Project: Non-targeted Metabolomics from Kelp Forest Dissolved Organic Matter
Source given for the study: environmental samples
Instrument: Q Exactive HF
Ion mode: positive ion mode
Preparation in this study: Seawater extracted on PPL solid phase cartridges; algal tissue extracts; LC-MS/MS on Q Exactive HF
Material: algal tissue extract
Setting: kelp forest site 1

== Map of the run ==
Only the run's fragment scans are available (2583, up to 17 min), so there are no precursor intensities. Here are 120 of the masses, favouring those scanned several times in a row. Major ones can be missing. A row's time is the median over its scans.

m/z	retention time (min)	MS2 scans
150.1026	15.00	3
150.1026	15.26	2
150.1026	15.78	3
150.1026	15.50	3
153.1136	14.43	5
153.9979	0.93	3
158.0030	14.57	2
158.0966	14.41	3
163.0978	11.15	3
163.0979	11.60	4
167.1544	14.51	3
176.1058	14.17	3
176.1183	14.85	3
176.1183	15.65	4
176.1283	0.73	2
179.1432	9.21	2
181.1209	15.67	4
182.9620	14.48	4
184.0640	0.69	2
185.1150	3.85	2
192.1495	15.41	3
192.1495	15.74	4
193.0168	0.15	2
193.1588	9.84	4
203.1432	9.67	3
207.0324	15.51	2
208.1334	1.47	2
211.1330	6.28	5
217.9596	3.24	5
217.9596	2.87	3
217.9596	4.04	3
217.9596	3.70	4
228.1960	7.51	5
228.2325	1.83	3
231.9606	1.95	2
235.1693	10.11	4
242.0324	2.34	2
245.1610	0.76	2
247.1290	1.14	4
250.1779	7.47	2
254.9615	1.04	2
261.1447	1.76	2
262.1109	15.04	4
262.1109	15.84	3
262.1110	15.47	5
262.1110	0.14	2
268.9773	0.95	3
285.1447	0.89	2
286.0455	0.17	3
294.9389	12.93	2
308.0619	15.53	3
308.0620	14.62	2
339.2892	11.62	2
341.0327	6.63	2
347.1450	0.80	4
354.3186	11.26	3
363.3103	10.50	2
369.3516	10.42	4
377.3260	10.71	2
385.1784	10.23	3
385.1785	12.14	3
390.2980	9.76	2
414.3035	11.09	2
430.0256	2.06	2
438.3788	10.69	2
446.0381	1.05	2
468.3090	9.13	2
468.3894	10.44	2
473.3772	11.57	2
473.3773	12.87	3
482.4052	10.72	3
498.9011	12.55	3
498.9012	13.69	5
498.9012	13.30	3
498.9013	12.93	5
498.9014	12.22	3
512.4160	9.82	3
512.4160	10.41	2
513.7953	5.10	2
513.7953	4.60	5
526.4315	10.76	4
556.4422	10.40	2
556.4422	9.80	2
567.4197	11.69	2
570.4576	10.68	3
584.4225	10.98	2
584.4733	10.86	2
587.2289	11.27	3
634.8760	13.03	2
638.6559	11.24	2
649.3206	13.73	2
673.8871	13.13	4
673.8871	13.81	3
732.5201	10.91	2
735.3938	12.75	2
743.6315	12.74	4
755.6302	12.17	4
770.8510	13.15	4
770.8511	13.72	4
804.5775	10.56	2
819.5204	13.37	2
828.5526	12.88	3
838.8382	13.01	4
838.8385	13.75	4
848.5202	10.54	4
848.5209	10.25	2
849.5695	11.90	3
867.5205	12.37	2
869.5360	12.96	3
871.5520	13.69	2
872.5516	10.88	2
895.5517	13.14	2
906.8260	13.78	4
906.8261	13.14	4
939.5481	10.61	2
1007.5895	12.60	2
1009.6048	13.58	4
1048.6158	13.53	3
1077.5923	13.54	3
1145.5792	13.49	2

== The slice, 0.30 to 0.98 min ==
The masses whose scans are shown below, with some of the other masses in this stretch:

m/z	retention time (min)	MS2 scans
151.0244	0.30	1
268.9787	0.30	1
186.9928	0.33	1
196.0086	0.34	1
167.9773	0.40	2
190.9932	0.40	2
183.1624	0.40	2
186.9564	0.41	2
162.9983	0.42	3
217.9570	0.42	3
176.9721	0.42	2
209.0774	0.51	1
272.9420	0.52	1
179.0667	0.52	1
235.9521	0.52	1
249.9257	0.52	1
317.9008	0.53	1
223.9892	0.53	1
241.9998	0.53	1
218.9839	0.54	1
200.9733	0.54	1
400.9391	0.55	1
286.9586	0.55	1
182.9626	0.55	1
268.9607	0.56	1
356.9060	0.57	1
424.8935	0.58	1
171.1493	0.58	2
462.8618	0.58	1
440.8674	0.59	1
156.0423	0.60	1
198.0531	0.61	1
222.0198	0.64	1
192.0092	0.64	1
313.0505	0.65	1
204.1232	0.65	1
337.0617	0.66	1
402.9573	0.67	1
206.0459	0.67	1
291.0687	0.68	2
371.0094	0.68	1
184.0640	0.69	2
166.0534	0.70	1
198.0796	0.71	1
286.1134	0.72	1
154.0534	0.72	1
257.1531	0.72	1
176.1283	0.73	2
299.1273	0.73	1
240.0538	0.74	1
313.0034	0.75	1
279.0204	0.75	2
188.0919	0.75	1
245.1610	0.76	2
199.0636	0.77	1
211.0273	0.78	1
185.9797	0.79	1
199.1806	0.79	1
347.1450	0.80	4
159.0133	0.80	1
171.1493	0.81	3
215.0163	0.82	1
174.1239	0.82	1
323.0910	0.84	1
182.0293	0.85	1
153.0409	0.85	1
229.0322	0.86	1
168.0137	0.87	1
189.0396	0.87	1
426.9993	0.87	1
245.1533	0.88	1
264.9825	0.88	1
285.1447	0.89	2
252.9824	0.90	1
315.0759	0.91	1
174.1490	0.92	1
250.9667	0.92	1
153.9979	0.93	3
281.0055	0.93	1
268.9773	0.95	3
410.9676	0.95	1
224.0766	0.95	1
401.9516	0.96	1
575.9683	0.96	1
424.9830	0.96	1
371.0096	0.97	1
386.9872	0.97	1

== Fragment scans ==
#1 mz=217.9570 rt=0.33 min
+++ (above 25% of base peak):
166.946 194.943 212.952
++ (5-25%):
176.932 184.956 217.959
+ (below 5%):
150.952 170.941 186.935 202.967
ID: Reads as inorganic or metal-containing ion.

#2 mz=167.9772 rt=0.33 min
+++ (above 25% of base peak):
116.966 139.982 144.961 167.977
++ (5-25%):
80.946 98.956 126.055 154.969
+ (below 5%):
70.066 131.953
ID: Reads as inorganic or metal-containing ion.

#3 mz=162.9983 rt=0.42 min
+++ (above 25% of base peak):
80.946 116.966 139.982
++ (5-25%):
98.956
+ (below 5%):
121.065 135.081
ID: Reads as inorganic or metal-containing ion.

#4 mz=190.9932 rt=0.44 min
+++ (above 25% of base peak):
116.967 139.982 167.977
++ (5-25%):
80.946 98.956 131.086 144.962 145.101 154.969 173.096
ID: Reads as inorganic or metal-containing ion.

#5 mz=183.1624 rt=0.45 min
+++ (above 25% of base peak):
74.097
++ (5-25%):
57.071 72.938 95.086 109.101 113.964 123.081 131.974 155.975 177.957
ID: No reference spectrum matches. No confident formula. Low-mass fragments fit 109.101 C8H13+, 74.097 C4H12N+.

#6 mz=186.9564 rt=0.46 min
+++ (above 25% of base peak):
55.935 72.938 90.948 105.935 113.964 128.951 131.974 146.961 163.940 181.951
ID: Reads as inorganic or metal-containing ion.

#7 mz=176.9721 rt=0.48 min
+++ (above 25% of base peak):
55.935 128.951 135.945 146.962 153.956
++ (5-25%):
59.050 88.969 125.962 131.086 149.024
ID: Reads as inorganic or metal-containing ion.

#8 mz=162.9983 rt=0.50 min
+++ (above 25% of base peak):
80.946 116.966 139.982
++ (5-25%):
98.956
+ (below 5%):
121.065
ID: Reads as inorganic or metal-containing ion.

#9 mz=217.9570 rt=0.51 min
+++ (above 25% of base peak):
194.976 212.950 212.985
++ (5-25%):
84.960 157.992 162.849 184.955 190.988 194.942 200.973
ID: Reads as inorganic or metal-containing ion.

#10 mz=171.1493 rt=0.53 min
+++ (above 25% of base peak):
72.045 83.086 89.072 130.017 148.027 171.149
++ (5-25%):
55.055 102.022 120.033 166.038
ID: Ion C9H19N2O+, likely [M+H]+ of C9H18N2O; structure open.
Peak assignments:
  55.055: C4H7+
  72.045: C3H6NO+ (loss of C6H13N)
  83.086: C6H11+ (loss of C3H8N2O)
  89.072: C3H9N2O+ (loss of C6H10)
  171.149: C9H19N2O+ precursor
Structure candidates for C9H18N2O [M+H]+, most likely first:
  3-Cyclohexyl-1,1-dimethylurea, CN(C)C(=O)NC1CCCCC1: 0.20
  other: 0.80

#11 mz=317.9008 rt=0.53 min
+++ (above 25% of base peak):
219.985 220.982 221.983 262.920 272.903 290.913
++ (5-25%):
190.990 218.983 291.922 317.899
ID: Reads as inorganic or metal-containing ion.

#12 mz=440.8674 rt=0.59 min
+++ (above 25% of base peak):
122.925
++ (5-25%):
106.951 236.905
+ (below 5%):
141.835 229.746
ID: Reads as inorganic or metal-containing ion.

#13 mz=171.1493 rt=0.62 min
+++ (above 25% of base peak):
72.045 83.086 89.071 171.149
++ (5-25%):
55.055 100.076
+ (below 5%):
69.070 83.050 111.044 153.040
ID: Ion C9H19N2O+, likely [M+H]+ of C9H18N2O; structure open.
Peak assignments:
  55.055: C4H7+
  72.045: C3H6NO+ (loss of C6H13N)
  83.086: C6H11+ (loss of C3H8N2O)
  89.071: C3H9N2O+ (loss of C6H10)
  100.076: C5H10NO+ (loss of C4H9N)
  171.149: C9H19N2O+ precursor
Structure candidates for C9H18N2O [M+H]+, most likely first:
  3-Cyclohexyl-1,1-dimethylurea, CN(C)C(=O)NC1CCCCC1: 0.14
  other: 0.86

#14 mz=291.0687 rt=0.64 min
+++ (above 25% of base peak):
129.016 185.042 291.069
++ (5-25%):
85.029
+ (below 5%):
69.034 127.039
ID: Ion C9H16NaO9+, likely [M+Na]+ of C9H16O9; structure open.
Peak assignments:
  85.029: C4H5O2+
  127.039: C6H7O3+
  129.016: C3H6NaO4+
  185.042: C6H10NaO5+
  291.069: C9H16NaO9+ precursor
Structure candidates for C9H16O9 [M+Na]+, most likely first:
  2-(beta-mannosyl)-glyceric acid, O=C(O)C(CO)OC1OC(CO)C(O)C(O)C1O: 0.16
  beta-mannosylglycerate, O=C(OC1OC(CO)C(O)C(O)C1O)C(O)CO: 0.04
  other: 0.80

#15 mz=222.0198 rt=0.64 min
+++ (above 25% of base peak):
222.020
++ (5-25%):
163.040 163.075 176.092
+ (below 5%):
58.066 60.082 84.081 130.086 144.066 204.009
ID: Composition C5H13KNO4S+; not identified further. Another ion of the same compound would help confirm this.

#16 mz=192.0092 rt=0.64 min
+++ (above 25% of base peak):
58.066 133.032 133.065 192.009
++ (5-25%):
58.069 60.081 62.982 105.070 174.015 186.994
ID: Composition C4H11KNO3S+; not identified further. Another ion of the same compound would help confirm this.

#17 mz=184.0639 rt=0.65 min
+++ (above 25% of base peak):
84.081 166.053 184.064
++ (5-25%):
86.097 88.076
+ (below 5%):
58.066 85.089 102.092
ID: Ion C5H14NO4S+, likely [M+H]+ of C5H13NO4S; structure open. Class: Organic sulfonic acids and derivatives.
Peak assignments:
  84.081: C5H10N+
  86.097: C5H12N+ (loss of H2O4S)
  88.076: C4H10NO+ (loss of CH4O3S)
  166.053: C5H12NO3S+ (loss of H2O)
  184.064: C5H14NO4S+ precursor
Structure candidates for C5H13NO4S [M+H]+, most likely first:
  CN(C)C(CO)CS(=O)(=O)O (in silico): 0.13
  3-(dimethylamino)-2-hydroxypropane-1-sulfonic acid, CN(C)CC(O)CS(=O)(=O)O (in silico): 0.04
  other: 0.83

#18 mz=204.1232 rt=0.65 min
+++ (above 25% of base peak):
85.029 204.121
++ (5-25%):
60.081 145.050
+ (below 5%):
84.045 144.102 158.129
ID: Composition C9H18NO4+; not identified further.
Peak assignments:
  60.081: C3H10N+
  85.029: C4H5O2+
  145.050: C6H9O4+ (loss of C3H9N)

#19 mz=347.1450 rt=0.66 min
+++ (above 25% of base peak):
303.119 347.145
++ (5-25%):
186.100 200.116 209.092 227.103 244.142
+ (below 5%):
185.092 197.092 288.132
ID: Putatively Porphyra-334 (C14H22N2O8, [M+H]+): COC1=C(NC(C(=O)O)C(C)O)CC(O)(CO)CC1=NCC(=O)O. Class: Organic acids and derivatives / Carboxylic acids and derivatives.
Peak assignments:
  185.092: C8H13N2O3+
  197.092: C9H13N2O3+
  209.092: C10H13N2O3+
  227.103: C10H15N2O4+
  288.132: C12H20N2O6+•
  303.119: C12H19N2O7+ (loss of C2H4O)
  347.145: C14H23N2O8+ precursor

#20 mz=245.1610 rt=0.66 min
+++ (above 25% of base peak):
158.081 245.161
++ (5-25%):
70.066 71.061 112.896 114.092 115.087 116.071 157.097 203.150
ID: Ion C10H21N4O3+, likely [M+H]+ of C10H20N4O3; structure open. Class: Carboxylic acids and derivatives.
Peak assignments:
  70.066: C4H8N+
  71.061: C3H7N2+
  114.092: C6H12NO+
  115.087: C5H11N2O+
  116.071: C5H10NO2+
  157.097: C7H13N2O2+ (loss of C3H8N2O)
  158.081: C7H12NO3+ (loss of C3H9N3)
  203.150: C8H19N4O2+ (loss of C2H2O)
  245.161: C10H21N4O3+ precursor
Structure candidates for C10H20N4O3 [M+H]+, most likely first:
  CC(=O)NC(CCCNC(=N)N(C)C)C(=O)O (in silico): 0.10
  CN=C(NC)NCCCC(NC(C)=O)C(=O)O (in silico): 0.04
  other: 0.86

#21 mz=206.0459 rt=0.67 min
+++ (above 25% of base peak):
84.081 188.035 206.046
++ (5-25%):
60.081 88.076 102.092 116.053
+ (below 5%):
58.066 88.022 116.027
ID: Appears at about the same time as scan 17, and the two masses fit one molecule, C5H13NO4S, as [M+H]+ there and [M+Na]+ here. The ion is then C5H13NNaO4S+.
Peak assignments:
  60.081: C3H10N+
  84.081: C5H10N+
  88.076: C4H10NO+
  102.092: C5H12NO+
  188.035: C5H11NNaO3S+ (loss of H2O)
  206.046: C5H13NNaO4S+ precursor

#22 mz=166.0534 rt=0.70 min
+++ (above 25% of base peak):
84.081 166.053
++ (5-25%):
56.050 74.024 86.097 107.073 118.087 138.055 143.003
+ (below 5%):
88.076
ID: Appears at about the same time as scan 17, and the two masses fit one molecule, C5H13NO4S, as [M+H]+ there and [M+H-H2O]+ here. So this ion is probably C5H12NO3S+.
Peak assignments:
  56.050: C3H6N+
  74.024: C2H4NO2+ (loss of C3H8OS)
  84.081: C5H10N+ (loss of H2O3S)
  86.097: C5H12N+ (loss of SO3)
  88.076: C4H10NO+ (loss of CH2O2S)
  118.087: C5H12NO2+ (loss of OS)
  166.053: C5H12NO3S+ precursor
Structure candidates for C5H11NO3S [M+H]+, most likely first:
  Piperidine-4-sulfonic acid, O=S(=O)(O)C1CCNCC1: 0.29
  other: 0.71

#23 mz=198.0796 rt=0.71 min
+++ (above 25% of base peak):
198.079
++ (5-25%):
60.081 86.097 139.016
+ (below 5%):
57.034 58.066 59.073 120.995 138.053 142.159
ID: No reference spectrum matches. No confident formula. Low-mass fragments fit 86.097 C5H12N+.

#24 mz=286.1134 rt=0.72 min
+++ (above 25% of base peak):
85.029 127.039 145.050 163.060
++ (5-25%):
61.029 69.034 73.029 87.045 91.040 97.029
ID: Appears at about the same time as scan 14, and the two masses fit one molecule, C9H16O9, as [M+Na]+ there and [M+NH4]+ here. That would make the ion C9H20NO9+.
Peak assignments:
  61.029: C2H5O2+
  69.034: C4H5O+
  73.029: C3H5O2+
  85.029: C4H5O2+
  87.045: C4H7O2+
  91.040: C3H7O3+
  97.029: C5H5O2+
  127.039: C6H7O3+
  145.050: C6H9O4+
  163.060: C6H11O5+

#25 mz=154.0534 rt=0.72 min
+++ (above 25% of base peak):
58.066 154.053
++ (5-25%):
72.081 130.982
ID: [M+H]+ of C4H11NO3S, probably 2-(Dimethylamino)ethanesulfonic acid, CN(C)CCS(=O)(=O)O. Class: Organic sulfonic acids and derivatives.
Peak assignments:
  58.066: C3H8N+ dimethyliminium
  72.081: C4H10N+ (*CCN(C)C)
  154.053: C4H12NO3S+ precursor
Structure candidates for C4H11NO3S [M+H]+, most likely first:
  2-(Dimethylamino)ethanesulfonic acid, CN(C)CCS(=O)(=O)O: 0.74
  other: 0.26

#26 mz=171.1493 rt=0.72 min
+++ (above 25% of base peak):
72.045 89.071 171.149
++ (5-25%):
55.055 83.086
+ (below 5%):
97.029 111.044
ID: Ion C9H19N2O+, likely [M+H]+ of C9H18N2O; structure open.
Peak assignments:
  55.055: C4H7+
  72.045: C3H6NO+ (loss of C6H13N)
  83.086: C6H11+ (loss of C3H8N2O)
  89.071: C3H9N2O+ (loss of C6H10)
  171.149: C9H19N2O+ precursor
Structure candidates for C9H18N2O [M+H]+, most likely first:
  3-Cyclohexyl-1,1-dimethylurea, CN(C)C(=O)NC1CCCCC1: 0.14
  other: 0.86

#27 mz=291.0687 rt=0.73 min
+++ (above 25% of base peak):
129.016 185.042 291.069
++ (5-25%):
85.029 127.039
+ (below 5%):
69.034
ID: Ion C9H16NaO9+, likely [M+Na]+ of C9H16O9; structure open.
Peak assignments:
  85.029: C4H5O2+
  127.039: C6H7O3+
  129.016: C3H6NaO4+
  185.042: C6H10NaO5+
  291.069: C9H16NaO9+ precursor
Structure candidates for C9H16O9 [M+Na]+, most likely first:
  2-(beta-mannosyl)-glyceric acid, O=C(O)C(CO)OC1OC(CO)C(O)C(O)C1O: 0.16
  beta-mannosylglycerate, O=C(OC1OC(CO)C(O)C(O)C1O)C(O)CO: 0.04
  other: 0.80

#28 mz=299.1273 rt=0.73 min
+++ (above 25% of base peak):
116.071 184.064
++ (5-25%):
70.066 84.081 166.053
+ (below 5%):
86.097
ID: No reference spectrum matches. Ranked ion formulas (unconfirmed): C10H23N2O6S+ 0.14. Low-mass fragments fit 116.071 C5H10NO2+, 84.081 C5H10N+, 70.066 C4H8N+.

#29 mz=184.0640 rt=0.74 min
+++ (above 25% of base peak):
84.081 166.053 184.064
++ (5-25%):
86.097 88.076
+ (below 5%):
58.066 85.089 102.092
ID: Composition C5H14NO4S+; not identified further.
Peak assignments:
  58.066: C3H8N+
  84.081: C5H10N+
  86.097: C5H12N+ (loss of H2O4S)
  88.076: C4H10NO+ (loss of CH4O3S)
  166.053: C5H12NO3S+ (loss of H2O)
  184.064: C5H14NO4S+ precursor

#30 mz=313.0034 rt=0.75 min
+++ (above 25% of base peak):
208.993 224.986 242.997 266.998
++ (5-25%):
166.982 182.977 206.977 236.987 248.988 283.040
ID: Tentative composition C14H11Cl2O4+.
Peak assignments:
  182.977: C9H5Cl2+
  206.977: C11H5Cl2+
  208.993: C11H7Cl2+
  236.987: C12H7Cl2O+ (loss of C2H4O3)
  242.997: C11H9Cl2O2+ (loss of C3H2O2)
  248.988: C13H7Cl2O+ (loss of CH2O2 + H2O)
  266.998: C13H9Cl2O2+ (loss of CH2O2)

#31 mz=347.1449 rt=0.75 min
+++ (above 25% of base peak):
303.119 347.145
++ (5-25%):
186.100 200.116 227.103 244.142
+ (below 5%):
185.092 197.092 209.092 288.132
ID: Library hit: Porphyra-334; C14H22N2O8; [M+H]+; COC1=C(NC(C(=O)O)C(C)O)CC(O)(CO)CC1=NCC(=O)O.
Peak assignments:
  185.092: C8H13N2O3+
  197.092: C9H13N2O3+
  209.092: C10H13N2O3+
  227.103: C10H15N2O4+
  288.132: C12H20N2O6+•
  347.145: C14H23N2O8+ precursor

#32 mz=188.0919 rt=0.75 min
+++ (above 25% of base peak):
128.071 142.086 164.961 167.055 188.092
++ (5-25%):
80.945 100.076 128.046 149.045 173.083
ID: Composition C8H14NO4+; not identified further. A better scan would help confirm this.
Peak assignments:
  100.076: C5H10NO+ (loss of C3H4O3)
  128.071: C6H10NO2+ (loss of C2H4O2)
  142.086: C7H12NO2+ (loss of CH2O2)
  188.092: C8H14NO4+ precursor

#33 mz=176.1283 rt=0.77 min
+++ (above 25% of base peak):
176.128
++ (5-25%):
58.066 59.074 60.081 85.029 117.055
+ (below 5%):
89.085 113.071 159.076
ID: Composition C8H18NO3+; not identified further. Class: Organonitrogen compounds.
Peak assignments:
  58.066: C3H8N+
  60.081: C3H10N+
  85.029: C4H5O2+
  117.055: C5H9O3+ (loss of C3H9N)
  176.128: C8H18NO3+ precursor
Structure candidates for C8H18NO3 [M]+, most likely first:
  [(2R)-2-hydroxy-4-methoxy-4-oxobutyl]-trimethylazanium, COC(=O)CC(O)C[N+](C)(C)C: 0.08
  COC(=O)C(C[N+](C)(C)C)OC (in silico): 0.07
  (3-carboxy-2-methoxypropyl)-trimethylazanium, COC(CC(=O)O)C[N+](C)(C)C: 0.03
  other: 0.82

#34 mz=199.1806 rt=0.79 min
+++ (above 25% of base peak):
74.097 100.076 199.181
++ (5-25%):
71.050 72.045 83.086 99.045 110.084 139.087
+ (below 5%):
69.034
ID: Ion C11H23N2O+, likely [M+H]+ of C11H22N2O; structure open. Class: Organic carbonic acids and derivatives.
Peak assignments:
  69.034: C4H5O+
  71.050: C4H7O+
  72.045: C3H6NO+
  74.097: C4H12N+
  83.086: C6H11+
  100.076: C5H10NO+ (loss of C6H13N)
  199.181: C11H23N2O+ precursor
Structure candidates for C11H22N2O [M+H]+, most likely first:
  3-cyclohexyl-1,1-diethylurea, CCN(CC)C(=O)NC1CCCCC1: 0.20
  other: 0.80

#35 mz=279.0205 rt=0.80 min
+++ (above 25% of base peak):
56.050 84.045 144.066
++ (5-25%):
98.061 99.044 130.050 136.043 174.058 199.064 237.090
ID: Tentative composition C6H15O8S2+. A better scan would help confirm this. Some main peaks are unassigned, so the spectrum may be mixed.

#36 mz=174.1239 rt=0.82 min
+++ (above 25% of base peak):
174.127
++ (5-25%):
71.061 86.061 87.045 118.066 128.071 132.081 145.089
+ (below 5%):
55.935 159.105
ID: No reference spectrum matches. No confident formula. Low-mass fragments fit 128.071 C6H10NO2+, 87.045 C4H7O2+, 86.061 C4H8NO+.

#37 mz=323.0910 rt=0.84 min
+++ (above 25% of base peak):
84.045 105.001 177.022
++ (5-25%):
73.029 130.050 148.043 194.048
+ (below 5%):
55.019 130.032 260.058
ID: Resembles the [M+H]+ spectrum of Glutamyl-S-allylcysteine (C=CCSCC(NC(=O)CCC(N)C(=O)O)C(=O)O, m/z 291.1009); the precursor differs by +O2. Formula C11H18N2O7S, [M+H]+. Likely change: two more oxygens. The formula is firmer than the structure.
Peak assignments:
  73.029: C3H5O2+
  84.045: C4H6NO+
  105.001: C3H5O2S+
  130.050: C5H8NO3+
  148.043: C5H10NO2S+
  177.022: C6H9O4S+
  194.048: C6H12NO4S+

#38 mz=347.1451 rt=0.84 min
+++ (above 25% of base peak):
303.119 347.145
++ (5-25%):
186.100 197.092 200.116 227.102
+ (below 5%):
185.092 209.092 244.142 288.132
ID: Level 3: C14H22N2O8 | [M+H]+ | Porphyra-334 or isomer | COC1=C(NC(C(=O)O)C(C)O)CC(O)(CO)CC1=NCC(=O)O. Compound class: Carboxylic acids and derivatives.
Peak assignments:
  185.092: C8H13N2O3+
  197.092: C9H13N2O3+
  209.092: C10H13N2O3+
  227.102: C10H15N2O4+
  288.132: C12H20N2O6+•
  303.119: C12H19N2O7+ (loss of C2H4O)
  347.145: C14H23N2O8+ precursor

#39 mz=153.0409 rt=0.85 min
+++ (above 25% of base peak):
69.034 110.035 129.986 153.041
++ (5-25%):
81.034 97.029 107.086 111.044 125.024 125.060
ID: Tentative composition C5H5N4O2+.

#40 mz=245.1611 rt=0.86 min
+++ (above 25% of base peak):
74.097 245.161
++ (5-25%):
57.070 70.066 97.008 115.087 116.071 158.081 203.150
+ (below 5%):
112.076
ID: Ion C10H21N4O3+, likely [M+H]+ of C10H20N4O3; structure open. Class: Carboxylic acids and derivatives. A better scan would help confirm this.
Peak assignments:
  57.070: C4H9+
  70.066: C4H8N+
  74.097: C4H12N+
  112.076: C6H10NO+
  115.087: C5H11N2O+
  116.071: C5H10NO2+
  158.081: C7H12NO3+ (loss of C3H9N3)
  203.150: C8H19N4O2+ (loss of C2H2O)
  245.161: C10H21N4O3+ precursor
Structure candidates for C10H20N4O3 [M+H]+, most likely first:
  CC(=O)NC(CCCNC(=N)N(C)C)C(=O)O (in silico): 0.08
  CN=C(NC)NCCCC(NC(C)=O)C(=O)O (in silico): 0.03
  other: 0.89

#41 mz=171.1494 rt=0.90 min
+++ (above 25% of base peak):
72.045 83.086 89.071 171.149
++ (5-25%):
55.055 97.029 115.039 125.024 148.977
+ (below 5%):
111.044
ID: Ion C9H19N2O+, likely [M+H]+ of C9H18N2O; structure open.
Peak assignments:
  55.055: C4H7+
  72.045: C3H6NO+ (loss of C6H13N)
  83.086: C6H11+ (loss of C3H8N2O)
  89.071: C3H9N2O+ (loss of C6H10)
  171.149: C9H19N2O+ precursor
Structure candidates for C9H18N2O [M+H]+, most likely first:
  3-Cyclohexyl-1,1-dimethylurea, CN(C)C(=O)NC1CCCCC1: 0.14
  other: 0.86

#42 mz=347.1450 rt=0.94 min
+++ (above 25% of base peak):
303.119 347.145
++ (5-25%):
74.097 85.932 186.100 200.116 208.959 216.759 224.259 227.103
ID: [M+H]+ of C14H22N2O8; best candidate, uncertain: Porphyra-334, COC1=C(NC(C(=O)O)C(C)O)CC(O)(CO)CC1=NCC(=O)O. Class: Carboxylic acids and derivatives.
Peak assignments:
  74.097: C4H12N+
  227.103: C10H15N2O4+
  303.119: C12H19N2O7+ (loss of C2H4O)
  347.145: C14H23N2O8+ precursor
Structure candidates for C14H22N2O8 [M+H]+, most likely first:
  Porphyra-334, COC1=C(NC(C(=O)O)C(C)O)CC(O)(CO)CC1=NCC(=O)O: 0.51
  Mytilin B, COC1=C(NCC(=O)O)CC(O)(CO)CC1=NC(C(=O)O)C(C)O: 0.17
  other: 0.32

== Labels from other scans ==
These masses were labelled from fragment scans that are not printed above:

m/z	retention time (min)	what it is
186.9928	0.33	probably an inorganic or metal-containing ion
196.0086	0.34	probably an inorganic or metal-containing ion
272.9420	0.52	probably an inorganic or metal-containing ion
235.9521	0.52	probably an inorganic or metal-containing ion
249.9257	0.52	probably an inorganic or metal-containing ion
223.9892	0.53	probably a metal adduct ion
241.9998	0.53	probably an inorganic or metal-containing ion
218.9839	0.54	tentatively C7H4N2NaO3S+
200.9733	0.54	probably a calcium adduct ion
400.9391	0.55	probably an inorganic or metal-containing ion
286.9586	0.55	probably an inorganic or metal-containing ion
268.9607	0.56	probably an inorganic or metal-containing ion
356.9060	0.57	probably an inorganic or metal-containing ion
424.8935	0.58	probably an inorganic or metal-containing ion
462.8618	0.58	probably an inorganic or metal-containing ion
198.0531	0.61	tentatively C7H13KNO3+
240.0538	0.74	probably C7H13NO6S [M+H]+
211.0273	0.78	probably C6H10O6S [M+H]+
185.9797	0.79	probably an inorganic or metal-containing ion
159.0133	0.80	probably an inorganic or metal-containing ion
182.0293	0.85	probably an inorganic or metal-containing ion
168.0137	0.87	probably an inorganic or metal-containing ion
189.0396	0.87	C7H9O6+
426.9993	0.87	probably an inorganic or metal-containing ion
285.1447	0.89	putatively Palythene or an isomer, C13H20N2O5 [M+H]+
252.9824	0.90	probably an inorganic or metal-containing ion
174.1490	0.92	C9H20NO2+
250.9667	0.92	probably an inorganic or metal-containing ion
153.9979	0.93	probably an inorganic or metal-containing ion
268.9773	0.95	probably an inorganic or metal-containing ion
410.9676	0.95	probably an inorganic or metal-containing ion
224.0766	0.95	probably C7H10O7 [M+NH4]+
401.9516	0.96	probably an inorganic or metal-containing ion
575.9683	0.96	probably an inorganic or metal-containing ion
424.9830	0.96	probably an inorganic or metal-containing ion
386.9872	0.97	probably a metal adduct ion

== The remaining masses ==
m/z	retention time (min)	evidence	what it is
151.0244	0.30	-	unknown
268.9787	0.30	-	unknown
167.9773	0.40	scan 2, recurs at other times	probably an inorganic or metal-containing ion (perhaps background, or a peak's tail)
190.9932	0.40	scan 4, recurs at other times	probably an inorganic or metal-containing ion (perhaps background, or a peak's tail)
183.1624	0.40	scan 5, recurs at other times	unknown (perhaps background, or a peak's tail)
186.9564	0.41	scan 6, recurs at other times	probably an inorganic or metal-containing ion (perhaps background, or a peak's tail)
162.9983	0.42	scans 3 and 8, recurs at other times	probably an inorganic or metal-containing ion (perhaps background, or a peak's tail)
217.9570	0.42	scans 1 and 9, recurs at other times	probably an inorganic or metal-containing ion (perhaps background, or a peak's tail)
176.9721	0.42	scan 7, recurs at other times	probably an inorganic or metal-containing ion (perhaps background, or a peak's tail)
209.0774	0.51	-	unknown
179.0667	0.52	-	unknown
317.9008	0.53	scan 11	probably an inorganic or metal-containing ion
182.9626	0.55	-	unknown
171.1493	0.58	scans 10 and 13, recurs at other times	probably C9H18N2O [M+H]+ (perhaps background, or a peak's tail)
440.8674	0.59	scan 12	probably an inorganic or metal-containing ion
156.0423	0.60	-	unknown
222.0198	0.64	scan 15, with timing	probably [M+K]+ of the molecule that gives 184.0640 (C5H13NO4S)
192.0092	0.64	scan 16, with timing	probably [M+K]+ of the molecule that gives 154.0534 (likely 2-(Dimethylamino)ethanesulfonic acid), usually a lab contaminant
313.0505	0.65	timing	probably [M+2Na-H]+ of the molecule that gives 286.1134 (C9H16O9)
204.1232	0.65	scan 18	C9H18NO4+
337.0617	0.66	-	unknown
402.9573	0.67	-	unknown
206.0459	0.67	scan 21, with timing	probably [M+Na]+ of the molecule that gives 184.0640 (C5H13NO4S)
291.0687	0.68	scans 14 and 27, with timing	probably [M+Na]+ of the molecule that gives 286.1134 (C9H16O9)
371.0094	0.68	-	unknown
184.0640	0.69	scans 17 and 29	probably C5H13NO4S [M+H]+
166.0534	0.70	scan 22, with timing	probably [M+H-H2O]+ of the molecule that gives 184.0640 (C5H13NO4S)
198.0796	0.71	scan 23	unknown
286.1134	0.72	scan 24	probably C9H16O9 [M+NH4]+
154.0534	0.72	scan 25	likely 2-(Dimethylamino)ethanesulfonic acid, C4H11NO3S [M+H]+, usually a lab contaminant
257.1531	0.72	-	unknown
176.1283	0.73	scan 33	C8H18NO3+
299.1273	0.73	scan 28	unknown
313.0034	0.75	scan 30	tentatively C14H11Cl2O4+
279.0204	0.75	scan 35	tentatively C6H15O8S2+ (the spectrum may be mixed)
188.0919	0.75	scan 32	probably C8H14NO4+
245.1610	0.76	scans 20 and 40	probably C10H20N4O3 [M+H]+
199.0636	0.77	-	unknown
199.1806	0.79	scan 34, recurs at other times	probably C11H22N2O [M+H]+ (perhaps background, or a peak's tail)
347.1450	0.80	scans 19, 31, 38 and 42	putatively Porphyra-334, C14H22N2O8 [M+H]+
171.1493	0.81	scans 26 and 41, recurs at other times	probably C9H18N2O [M+H]+ (perhaps background, or a peak's tail)
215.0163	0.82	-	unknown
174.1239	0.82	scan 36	unknown
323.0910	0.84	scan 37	probably C11H18N2O7S [M+H]+
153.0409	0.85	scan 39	tentatively C5H5N4O2+
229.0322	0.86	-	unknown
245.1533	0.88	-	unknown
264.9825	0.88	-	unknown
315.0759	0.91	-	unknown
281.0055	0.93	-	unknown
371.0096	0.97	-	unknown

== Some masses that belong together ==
- At 0.69 min, 4 masses probably come from one molecule, C5H13NO4S: 184.0640 [M+H]+, 206.0459 [M+Na]+, 222.0198 [M+K]+ and 166.0534 [M+H-H2O]+.
- At 0.72 min, 3 masses probably come from one molecule, C9H16O9: 286.1134 [M+NH4]+, 291.0687 [M+Na]+ and 313.0505 [M+2Na-H]+.
- At 0.72 min, 2 masses probably come from one molecule, likely 2-(Dimethylamino)ethanesulfonic acid (C4H11NO3S), usually a lab contaminant: 154.0534 [M+H]+ and 192.0092 [M+K]+.